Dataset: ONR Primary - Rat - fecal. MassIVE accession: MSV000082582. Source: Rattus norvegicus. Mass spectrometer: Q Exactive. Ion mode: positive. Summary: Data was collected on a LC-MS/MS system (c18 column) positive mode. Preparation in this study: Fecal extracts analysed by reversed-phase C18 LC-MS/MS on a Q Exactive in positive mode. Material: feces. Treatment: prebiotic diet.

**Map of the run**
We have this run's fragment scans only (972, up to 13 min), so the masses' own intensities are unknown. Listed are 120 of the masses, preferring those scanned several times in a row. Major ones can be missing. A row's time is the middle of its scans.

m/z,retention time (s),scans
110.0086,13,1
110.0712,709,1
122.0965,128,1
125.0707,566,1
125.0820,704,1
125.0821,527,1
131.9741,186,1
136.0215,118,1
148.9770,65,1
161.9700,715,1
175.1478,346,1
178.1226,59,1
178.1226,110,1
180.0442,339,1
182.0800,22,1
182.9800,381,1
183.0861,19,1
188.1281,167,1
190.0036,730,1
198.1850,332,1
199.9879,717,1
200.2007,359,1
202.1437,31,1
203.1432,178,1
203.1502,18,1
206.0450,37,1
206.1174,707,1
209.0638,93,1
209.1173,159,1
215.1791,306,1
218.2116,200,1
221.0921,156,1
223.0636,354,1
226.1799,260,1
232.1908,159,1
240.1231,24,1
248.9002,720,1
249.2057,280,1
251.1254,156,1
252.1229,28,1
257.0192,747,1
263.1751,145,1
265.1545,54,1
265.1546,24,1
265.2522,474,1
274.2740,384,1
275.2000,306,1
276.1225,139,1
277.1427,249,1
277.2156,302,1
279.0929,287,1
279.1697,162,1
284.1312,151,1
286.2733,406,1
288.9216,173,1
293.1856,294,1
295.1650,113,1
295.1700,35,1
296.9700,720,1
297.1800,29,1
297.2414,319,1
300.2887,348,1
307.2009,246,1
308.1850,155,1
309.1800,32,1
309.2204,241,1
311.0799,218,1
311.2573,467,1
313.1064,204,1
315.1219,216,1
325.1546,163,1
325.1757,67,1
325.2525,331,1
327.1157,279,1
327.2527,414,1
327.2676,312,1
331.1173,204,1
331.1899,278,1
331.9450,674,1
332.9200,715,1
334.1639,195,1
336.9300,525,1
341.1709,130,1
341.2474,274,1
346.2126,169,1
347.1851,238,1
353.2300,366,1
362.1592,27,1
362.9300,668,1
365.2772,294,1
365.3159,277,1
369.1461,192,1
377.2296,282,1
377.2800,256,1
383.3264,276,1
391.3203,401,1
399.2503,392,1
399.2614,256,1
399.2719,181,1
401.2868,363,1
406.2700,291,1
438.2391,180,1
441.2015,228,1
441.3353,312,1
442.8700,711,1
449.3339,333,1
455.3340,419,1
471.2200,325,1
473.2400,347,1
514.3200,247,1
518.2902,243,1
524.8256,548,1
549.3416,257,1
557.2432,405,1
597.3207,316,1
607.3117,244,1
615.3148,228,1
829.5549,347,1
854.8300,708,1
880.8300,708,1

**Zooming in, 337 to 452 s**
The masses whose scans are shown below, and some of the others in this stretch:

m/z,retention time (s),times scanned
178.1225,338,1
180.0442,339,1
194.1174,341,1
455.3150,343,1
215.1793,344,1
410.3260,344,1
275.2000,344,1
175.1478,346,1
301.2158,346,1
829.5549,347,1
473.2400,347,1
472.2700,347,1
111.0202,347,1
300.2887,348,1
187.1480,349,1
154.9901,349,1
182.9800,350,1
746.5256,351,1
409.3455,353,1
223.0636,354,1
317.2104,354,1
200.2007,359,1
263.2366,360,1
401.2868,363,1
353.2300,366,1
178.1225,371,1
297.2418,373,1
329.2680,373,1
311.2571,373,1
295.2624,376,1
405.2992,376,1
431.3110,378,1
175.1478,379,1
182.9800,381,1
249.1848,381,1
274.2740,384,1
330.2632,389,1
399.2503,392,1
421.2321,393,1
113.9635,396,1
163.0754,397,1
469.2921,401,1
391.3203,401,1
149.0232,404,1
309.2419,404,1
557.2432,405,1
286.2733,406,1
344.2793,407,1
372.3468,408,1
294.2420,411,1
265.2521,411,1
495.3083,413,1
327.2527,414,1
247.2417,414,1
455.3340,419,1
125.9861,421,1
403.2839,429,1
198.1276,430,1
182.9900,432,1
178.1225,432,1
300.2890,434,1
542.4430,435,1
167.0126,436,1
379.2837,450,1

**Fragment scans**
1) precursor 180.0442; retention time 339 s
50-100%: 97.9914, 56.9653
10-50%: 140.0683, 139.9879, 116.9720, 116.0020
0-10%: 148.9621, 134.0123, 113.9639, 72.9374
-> Probably not a sample metabolite as such: calcium adduct ion, CaC6H10N3O+.

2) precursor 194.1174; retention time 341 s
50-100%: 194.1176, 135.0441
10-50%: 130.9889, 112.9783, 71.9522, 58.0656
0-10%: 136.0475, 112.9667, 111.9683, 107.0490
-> C11H16NO2+; most likely C11H16NO2 as [M]+. No structure assigned.
Chance of each structure for C11H16NO2 [M]+: (4-carboxyphenyl)methyl-trimethylazanium, C[N+](C)(C)Cc1ccc(C(=O)O)cc1: 0.48; (3-carboxyphenyl)methyl-trimethylazanium, C[N+](C)(C)Cc1cccc(C(=O)O)c1: 0.03; other: 0.49
Annotated peaks: m/z 58.0656 C3H8N+; m/z 135.0441 C8H7O2+; m/z 194.1176 precursor

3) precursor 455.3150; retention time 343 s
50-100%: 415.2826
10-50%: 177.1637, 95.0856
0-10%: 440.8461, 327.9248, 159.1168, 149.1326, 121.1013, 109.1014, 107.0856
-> Ion formula probably C27H44NaO4+. This scan alone may not settle the call.
Annotated peaks: m/z 95.0856 C7H11+; m/z 107.0856 C8H11+; m/z 109.1014 C8H13+; m/z 121.1013 C9H13+; m/z 149.1326 C11H17+; m/z 159.1168 C12H15+; m/z 177.1637 C13H21+

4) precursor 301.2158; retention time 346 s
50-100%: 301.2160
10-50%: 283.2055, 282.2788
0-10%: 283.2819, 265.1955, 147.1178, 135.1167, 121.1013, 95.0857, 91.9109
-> The ion is C20H29O2+.
Chance of each structure for C20H28O2 [M+H]+: 11-cis-3-hydroxyretinal, CC(C=CC=C(C)C=CC1=C(C)CC(O)CC1(C)C)=CC=O: 0.13; Cyathin B2, CC(C)C1=C2C3CC=C(C=O)CC(=O)C3(C)CCC2(C)CC1: 0.03; other: 0.84
Annotated peaks: m/z 95.0857 C7H11+; m/z 121.1013 C9H13+; m/z 135.1167 C10H15+; m/z 147.1178 C11H15+; m/z 265.1955 C20H25+; m/z 283.2055 C20H27O+; m/z 301.2160 precursor

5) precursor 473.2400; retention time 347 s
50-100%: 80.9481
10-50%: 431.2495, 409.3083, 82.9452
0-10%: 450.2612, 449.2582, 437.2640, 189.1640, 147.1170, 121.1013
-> By mass alone: 147.1170 C11H15+, 121.1013 C9H13+. No formula scored well. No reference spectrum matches.

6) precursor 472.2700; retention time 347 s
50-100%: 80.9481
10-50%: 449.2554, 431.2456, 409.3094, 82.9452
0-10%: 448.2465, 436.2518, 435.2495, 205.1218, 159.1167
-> By mass alone: 159.1167 C12H15+. No formula scored well. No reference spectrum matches.

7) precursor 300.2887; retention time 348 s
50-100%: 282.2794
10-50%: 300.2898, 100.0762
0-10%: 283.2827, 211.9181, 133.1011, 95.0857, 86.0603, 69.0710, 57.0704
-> Tentatively the lipid SPB 18:1;O2 (C18H37NO2, [M+H]+).
Annotated peaks: m/z 86.0603 C4H8NO+; m/z 95.0857 C7H11+; m/z 100.0762 C5H10NO+; m/z 282.2794 C18H36NO+; m/z 300.2898 precursor

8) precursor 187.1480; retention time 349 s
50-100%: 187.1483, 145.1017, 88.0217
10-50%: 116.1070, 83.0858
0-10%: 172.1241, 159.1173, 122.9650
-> Ion formula probably C14H19+.

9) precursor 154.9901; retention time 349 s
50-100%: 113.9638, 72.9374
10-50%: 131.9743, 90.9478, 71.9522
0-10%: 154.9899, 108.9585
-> Reads as inorganic or metal-containing ion.

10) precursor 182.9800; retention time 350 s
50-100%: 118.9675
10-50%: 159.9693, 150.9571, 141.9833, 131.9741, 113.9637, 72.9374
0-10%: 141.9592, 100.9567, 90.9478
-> Reads as inorganic or metal-containing ion.

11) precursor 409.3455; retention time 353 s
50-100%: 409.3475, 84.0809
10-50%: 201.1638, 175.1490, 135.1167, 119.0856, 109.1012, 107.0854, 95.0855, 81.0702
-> By mass alone: 135.1167 C10H15+, 119.0856 C9H11+, 109.1012 C8H13+, 107.0854 C8H11+, 95.0855 C7H11+, 84.0809 C5H10N+, 81.0702 C6H9+. No formula scored well. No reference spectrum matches.

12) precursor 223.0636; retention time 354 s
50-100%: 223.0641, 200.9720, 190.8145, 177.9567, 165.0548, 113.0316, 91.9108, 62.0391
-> Reads as inorganic or metal-containing ion. This scan alone may not settle the call.

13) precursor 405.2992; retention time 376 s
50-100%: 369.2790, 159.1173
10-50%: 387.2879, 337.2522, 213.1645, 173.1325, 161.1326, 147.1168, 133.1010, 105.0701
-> [M+H]+ of C25H40O4; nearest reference COC(=O)CCC(C)C1CCC2C3CC(=O)C4CC(O)CCC4(C)C3CCC12C, or a close isomer. Class: Steroids and steroid derivatives.
Annotated peaks: m/z 105.0701 C8H9+; m/z 133.1010 C10H13+; m/z 147.1168 C11H15+; m/z 159.1173 C12H15+; m/z 161.1326 C12H17+; m/z 173.1325 C13H17+; m/z 213.1645 C16H21+; m/z 337.2522 C24H33O+; m/z 369.2790 C25H37O2+

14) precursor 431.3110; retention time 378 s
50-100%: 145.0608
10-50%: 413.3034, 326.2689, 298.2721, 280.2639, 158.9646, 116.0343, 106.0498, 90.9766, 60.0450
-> C22H43N2O6+; most likely C22H42N2O6 as [M+H]+. No structure assigned. Likely class: Carboxylic acids and derivatives.
Annotated peaks: m/z 60.0450 C2H6NO+; m/z 106.0498 C3H8NO3+; m/z 116.0343 C4H6NO3+; m/z 145.0608 C5H9N2O3+; m/z 280.2639 C18H34NO+; m/z 326.2689 C19H36NO3+

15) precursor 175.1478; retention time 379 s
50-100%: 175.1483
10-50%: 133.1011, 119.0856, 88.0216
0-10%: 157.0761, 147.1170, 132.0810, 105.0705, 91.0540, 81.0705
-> The ion is C13H19+.
Chance of each structure for C13H20O [M+H-H2O]+: 2,5,5-trimethyl-1,3,6,7-tetrahydronaphthalen-2-ol, CC1(O)CC=C2C(=CCCC2(C)C)C1: 0.12; CC1=CC2=CC(O)CC(C)(C)C2CC1 (in silico): 0.03; other: 0.85
Annotated peaks: m/z 81.0705 C6H9+; m/z 91.0540 C7H7+; m/z 105.0705 C8H9+; m/z 119.0856 C9H11+; m/z 133.1011 C10H13+; m/z 147.1170 C11H15+; m/z 175.1483 precursor

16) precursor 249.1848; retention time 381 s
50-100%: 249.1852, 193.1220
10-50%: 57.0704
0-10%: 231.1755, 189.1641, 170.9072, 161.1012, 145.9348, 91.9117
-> The ion is C16H25O2+.
Annotated peaks: m/z 57.0704 C4H9+; m/z 189.1641 C14H21+; m/z 193.1220 C12H17O2+; m/z 231.1755 C16H23O+; m/z 249.1852 precursor

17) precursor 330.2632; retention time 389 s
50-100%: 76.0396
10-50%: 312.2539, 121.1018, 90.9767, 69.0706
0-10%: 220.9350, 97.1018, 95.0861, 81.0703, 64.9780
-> C18H35NO4, [M+H]+: 3-hydroxyhexadecanoyl glycine or an isomer (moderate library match). CCCCCCCCCCCCCC(O)CC(=O)NCC(=O)O Chain, branch and double-bond positions are not determined. (Carboxylic acids and derivatives).
Annotated peaks: m/z 69.0706 C5H9+; m/z 76.0396 C2H6NO2+; m/z 81.0703 C6H9+; m/z 95.0861 C7H11+; m/z 97.1018 C7H13+; m/z 121.1018 C9H13+; m/z 312.2539 C18H34NO3+

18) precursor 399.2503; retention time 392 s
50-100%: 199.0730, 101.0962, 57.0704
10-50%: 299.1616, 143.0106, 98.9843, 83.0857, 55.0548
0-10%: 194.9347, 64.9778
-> The ion is C18H40O7P+. Likely class: Organic phosphoric acids and derivatives.
Annotated peaks: m/z 55.0548 C4H7+; m/z 57.0704 C4H9+; m/z 83.0857 C6H11+; m/z 98.9843 H4O4P+; m/z 101.0962 C6H13O+; m/z 143.0106 C2H8O5P+; m/z 199.0730 C6H16O5P+; m/z 299.1616 C12H28O6P+

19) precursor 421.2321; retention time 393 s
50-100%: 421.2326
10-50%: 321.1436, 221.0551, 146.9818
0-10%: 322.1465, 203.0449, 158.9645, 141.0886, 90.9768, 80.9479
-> C18H39NaO7P+; most likely C18H39O7P as [M+Na]+. No structure assigned. Likely class: Organic phosphoric acids and derivatives.
Chance of each structure for C18H39O7P [M+Na]+: Tri(butoxyethyl)phosphate, CCCCOCCOP(=O)(OCCOCCCC)OCCOCCCC: 0.17; other: 0.83
Annotated peaks: m/z 141.0886 C6H14NaO2+; m/z 146.9818 C2H5NaO4P+; m/z 203.0449 C6H13NaO4P+; m/z 221.0551 C6H15NaO5P+; m/z 321.1436 C12H27NaO6P+; m/z 421.2326 precursor

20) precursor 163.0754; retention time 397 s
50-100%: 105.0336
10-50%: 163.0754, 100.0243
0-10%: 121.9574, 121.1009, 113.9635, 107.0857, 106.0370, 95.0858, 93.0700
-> The ion is C10H11O2+.
Chance of each structure for C10H10O2 [M+H]+: Benzoylacetone, CC(=O)CC(=O)c1ccccc1: 0.41; Allyl benzoate, C=CCOC(=O)c1ccccc1: 0.10; other: 0.49
Annotated peaks: m/z 105.0336 C7H5O+; m/z 107.0857 C8H11+; m/z 163.0754 precursor

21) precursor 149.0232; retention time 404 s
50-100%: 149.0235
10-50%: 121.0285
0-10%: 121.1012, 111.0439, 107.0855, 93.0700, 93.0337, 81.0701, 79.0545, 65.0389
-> The ion is C8H5O3+.
Annotated peaks: m/z 65.0389 C5H5+; m/z 93.0337 C6H5O+; m/z 121.0285 C7H5O2+; m/z 149.0235 precursor

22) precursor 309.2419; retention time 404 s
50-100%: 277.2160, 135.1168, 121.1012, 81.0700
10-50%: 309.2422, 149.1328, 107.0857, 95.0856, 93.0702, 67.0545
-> The ion is C19H33O3+. Likely class: Fatty Acyls.
Annotated peaks: m/z 67.0545 C5H7+; m/z 81.0700 C6H9+; m/z 93.0702 C7H9+; m/z 95.0856 C7H11+; m/z 107.0857 C8H11+; m/z 121.1012 C9H13+; m/z 135.1168 C10H15+; m/z 149.1328 C11H17+; m/z 277.2160 C18H29O2+; m/z 309.2422 precursor

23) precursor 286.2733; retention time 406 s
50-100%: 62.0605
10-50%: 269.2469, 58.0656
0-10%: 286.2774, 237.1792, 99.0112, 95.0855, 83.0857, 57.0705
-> [M+H]+ of NAE 15:0, C17H35NO2 (rule-based lipid annotation).
Annotated peaks: m/z 58.0656 C3H8N+; m/z 62.0605 C2H8NO+; m/z 269.2469 C17H33O2+; m/z 286.2774 precursor

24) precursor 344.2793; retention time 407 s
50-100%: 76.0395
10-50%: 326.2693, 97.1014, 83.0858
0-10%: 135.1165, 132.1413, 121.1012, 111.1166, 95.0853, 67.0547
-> The ion is C19H38NO4+. Likely class: Carboxylic acids and derivatives.
Annotated peaks: m/z 67.0547 C5H7+; m/z 76.0395 C2H6NO2+; m/z 83.0858 C6H11+; m/z 95.0853 C7H11+; m/z 97.1014 C7H13+; m/z 111.1166 C8H15+; m/z 121.1012 C9H13+; m/z 135.1165 C10H15+; m/z 326.2693 C19H36NO3+

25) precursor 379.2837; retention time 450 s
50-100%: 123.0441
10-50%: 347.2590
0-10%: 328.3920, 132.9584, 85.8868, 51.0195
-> Ion formula probably C23H39O4+.
Annotated peaks: m/z 123.0441 C7H7O2+; m/z 347.2590 C22H35O3+

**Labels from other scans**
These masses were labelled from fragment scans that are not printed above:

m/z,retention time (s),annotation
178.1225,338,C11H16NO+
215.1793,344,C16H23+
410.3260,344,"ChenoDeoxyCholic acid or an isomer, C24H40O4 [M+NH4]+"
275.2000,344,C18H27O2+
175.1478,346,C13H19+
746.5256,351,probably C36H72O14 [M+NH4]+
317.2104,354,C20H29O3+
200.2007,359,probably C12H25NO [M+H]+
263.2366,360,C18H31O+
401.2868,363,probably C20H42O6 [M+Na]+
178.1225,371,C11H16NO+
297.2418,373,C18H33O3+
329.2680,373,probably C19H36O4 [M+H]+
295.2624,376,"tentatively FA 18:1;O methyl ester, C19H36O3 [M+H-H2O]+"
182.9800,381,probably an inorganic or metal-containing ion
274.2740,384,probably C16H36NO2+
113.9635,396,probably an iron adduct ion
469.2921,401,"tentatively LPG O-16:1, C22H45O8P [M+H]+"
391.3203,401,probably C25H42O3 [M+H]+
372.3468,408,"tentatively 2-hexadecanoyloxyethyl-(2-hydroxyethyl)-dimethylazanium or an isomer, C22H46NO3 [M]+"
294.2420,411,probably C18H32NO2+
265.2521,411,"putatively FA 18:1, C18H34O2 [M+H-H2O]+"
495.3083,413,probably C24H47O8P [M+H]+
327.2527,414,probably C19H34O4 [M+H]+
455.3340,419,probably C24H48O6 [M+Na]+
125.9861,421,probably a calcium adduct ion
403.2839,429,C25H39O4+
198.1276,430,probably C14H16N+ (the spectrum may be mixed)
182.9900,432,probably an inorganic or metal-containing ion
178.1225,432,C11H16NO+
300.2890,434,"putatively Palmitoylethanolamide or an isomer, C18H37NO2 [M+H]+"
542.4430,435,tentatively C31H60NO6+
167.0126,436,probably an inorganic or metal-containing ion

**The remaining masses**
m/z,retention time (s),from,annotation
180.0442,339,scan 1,probably a calcium adduct ion
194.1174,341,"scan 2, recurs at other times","probably C11H16NO2 [M]+ (perhaps background, or a peak's tail)"
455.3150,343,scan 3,tentatively C27H44NaO4+
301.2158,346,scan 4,C20H29O2+
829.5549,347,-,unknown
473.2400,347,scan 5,unknown
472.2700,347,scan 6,unknown
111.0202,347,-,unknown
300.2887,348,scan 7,"tentatively SPB 18:1;O2, C18H37NO2 [M+H]+"
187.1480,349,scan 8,tentatively C14H19+
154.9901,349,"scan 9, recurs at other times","probably an inorganic or metal-containing ion (perhaps background, or a peak's tail)"
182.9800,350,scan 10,probably an inorganic or metal-containing ion
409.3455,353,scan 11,unknown
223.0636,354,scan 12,probably an inorganic or metal-containing ion
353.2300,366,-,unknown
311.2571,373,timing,probably [M+H-H2O]+ of the molecule that gives 329.2680 (C19H36O4)
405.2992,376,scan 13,"tentatively COC(=O)CCC(C)C1CCC2C3CC(=O)C4CC(O)CCC4(C)C3CCC12C or an isomer, C25H40O4 [M+H]+"
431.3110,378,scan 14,probably C22H42N2O6 [M+H]+
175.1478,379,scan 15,C13H19+
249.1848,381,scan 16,C16H25O2+
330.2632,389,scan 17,"tentatively 3-hydroxyhexadecanoyl glycine or an isomer, C18H35NO4 [M+H]+"
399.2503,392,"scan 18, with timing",probably [M+H]+ of the molecule that gives 421.2321 (C18H39O7P)
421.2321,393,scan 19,probably C18H39O7P [M+Na]+
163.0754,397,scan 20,C10H11O2+
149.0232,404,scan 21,C8H5O3+
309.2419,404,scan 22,C19H33O3+
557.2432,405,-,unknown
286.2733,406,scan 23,"NAE 15:0, C17H35NO2 [M+H]+"
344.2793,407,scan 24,C19H38NO4+
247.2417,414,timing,probably [M+H-2H2O]+ of the molecule that gives 265.2521 (putatively FA 18:1)
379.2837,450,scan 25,tentatively C23H39O4+

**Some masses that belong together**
- At 373 s, 2 masses probably come from one molecule, C19H36O4: 329.2680 [M+H]+ and 311.2571 [M+H-H2O]+.
- At 393 s, 2 masses probably come from one molecule, C18H39O7P: 421.2321 [M+Na]+ and 399.2503 [M+H]+.
- At 411 s, 2 masses probably come from one molecule, putatively FA 18:1 (C18H34O2): 265.2521 [M+H-H2O]+ and 247.2417 [M+H-2H2O]+.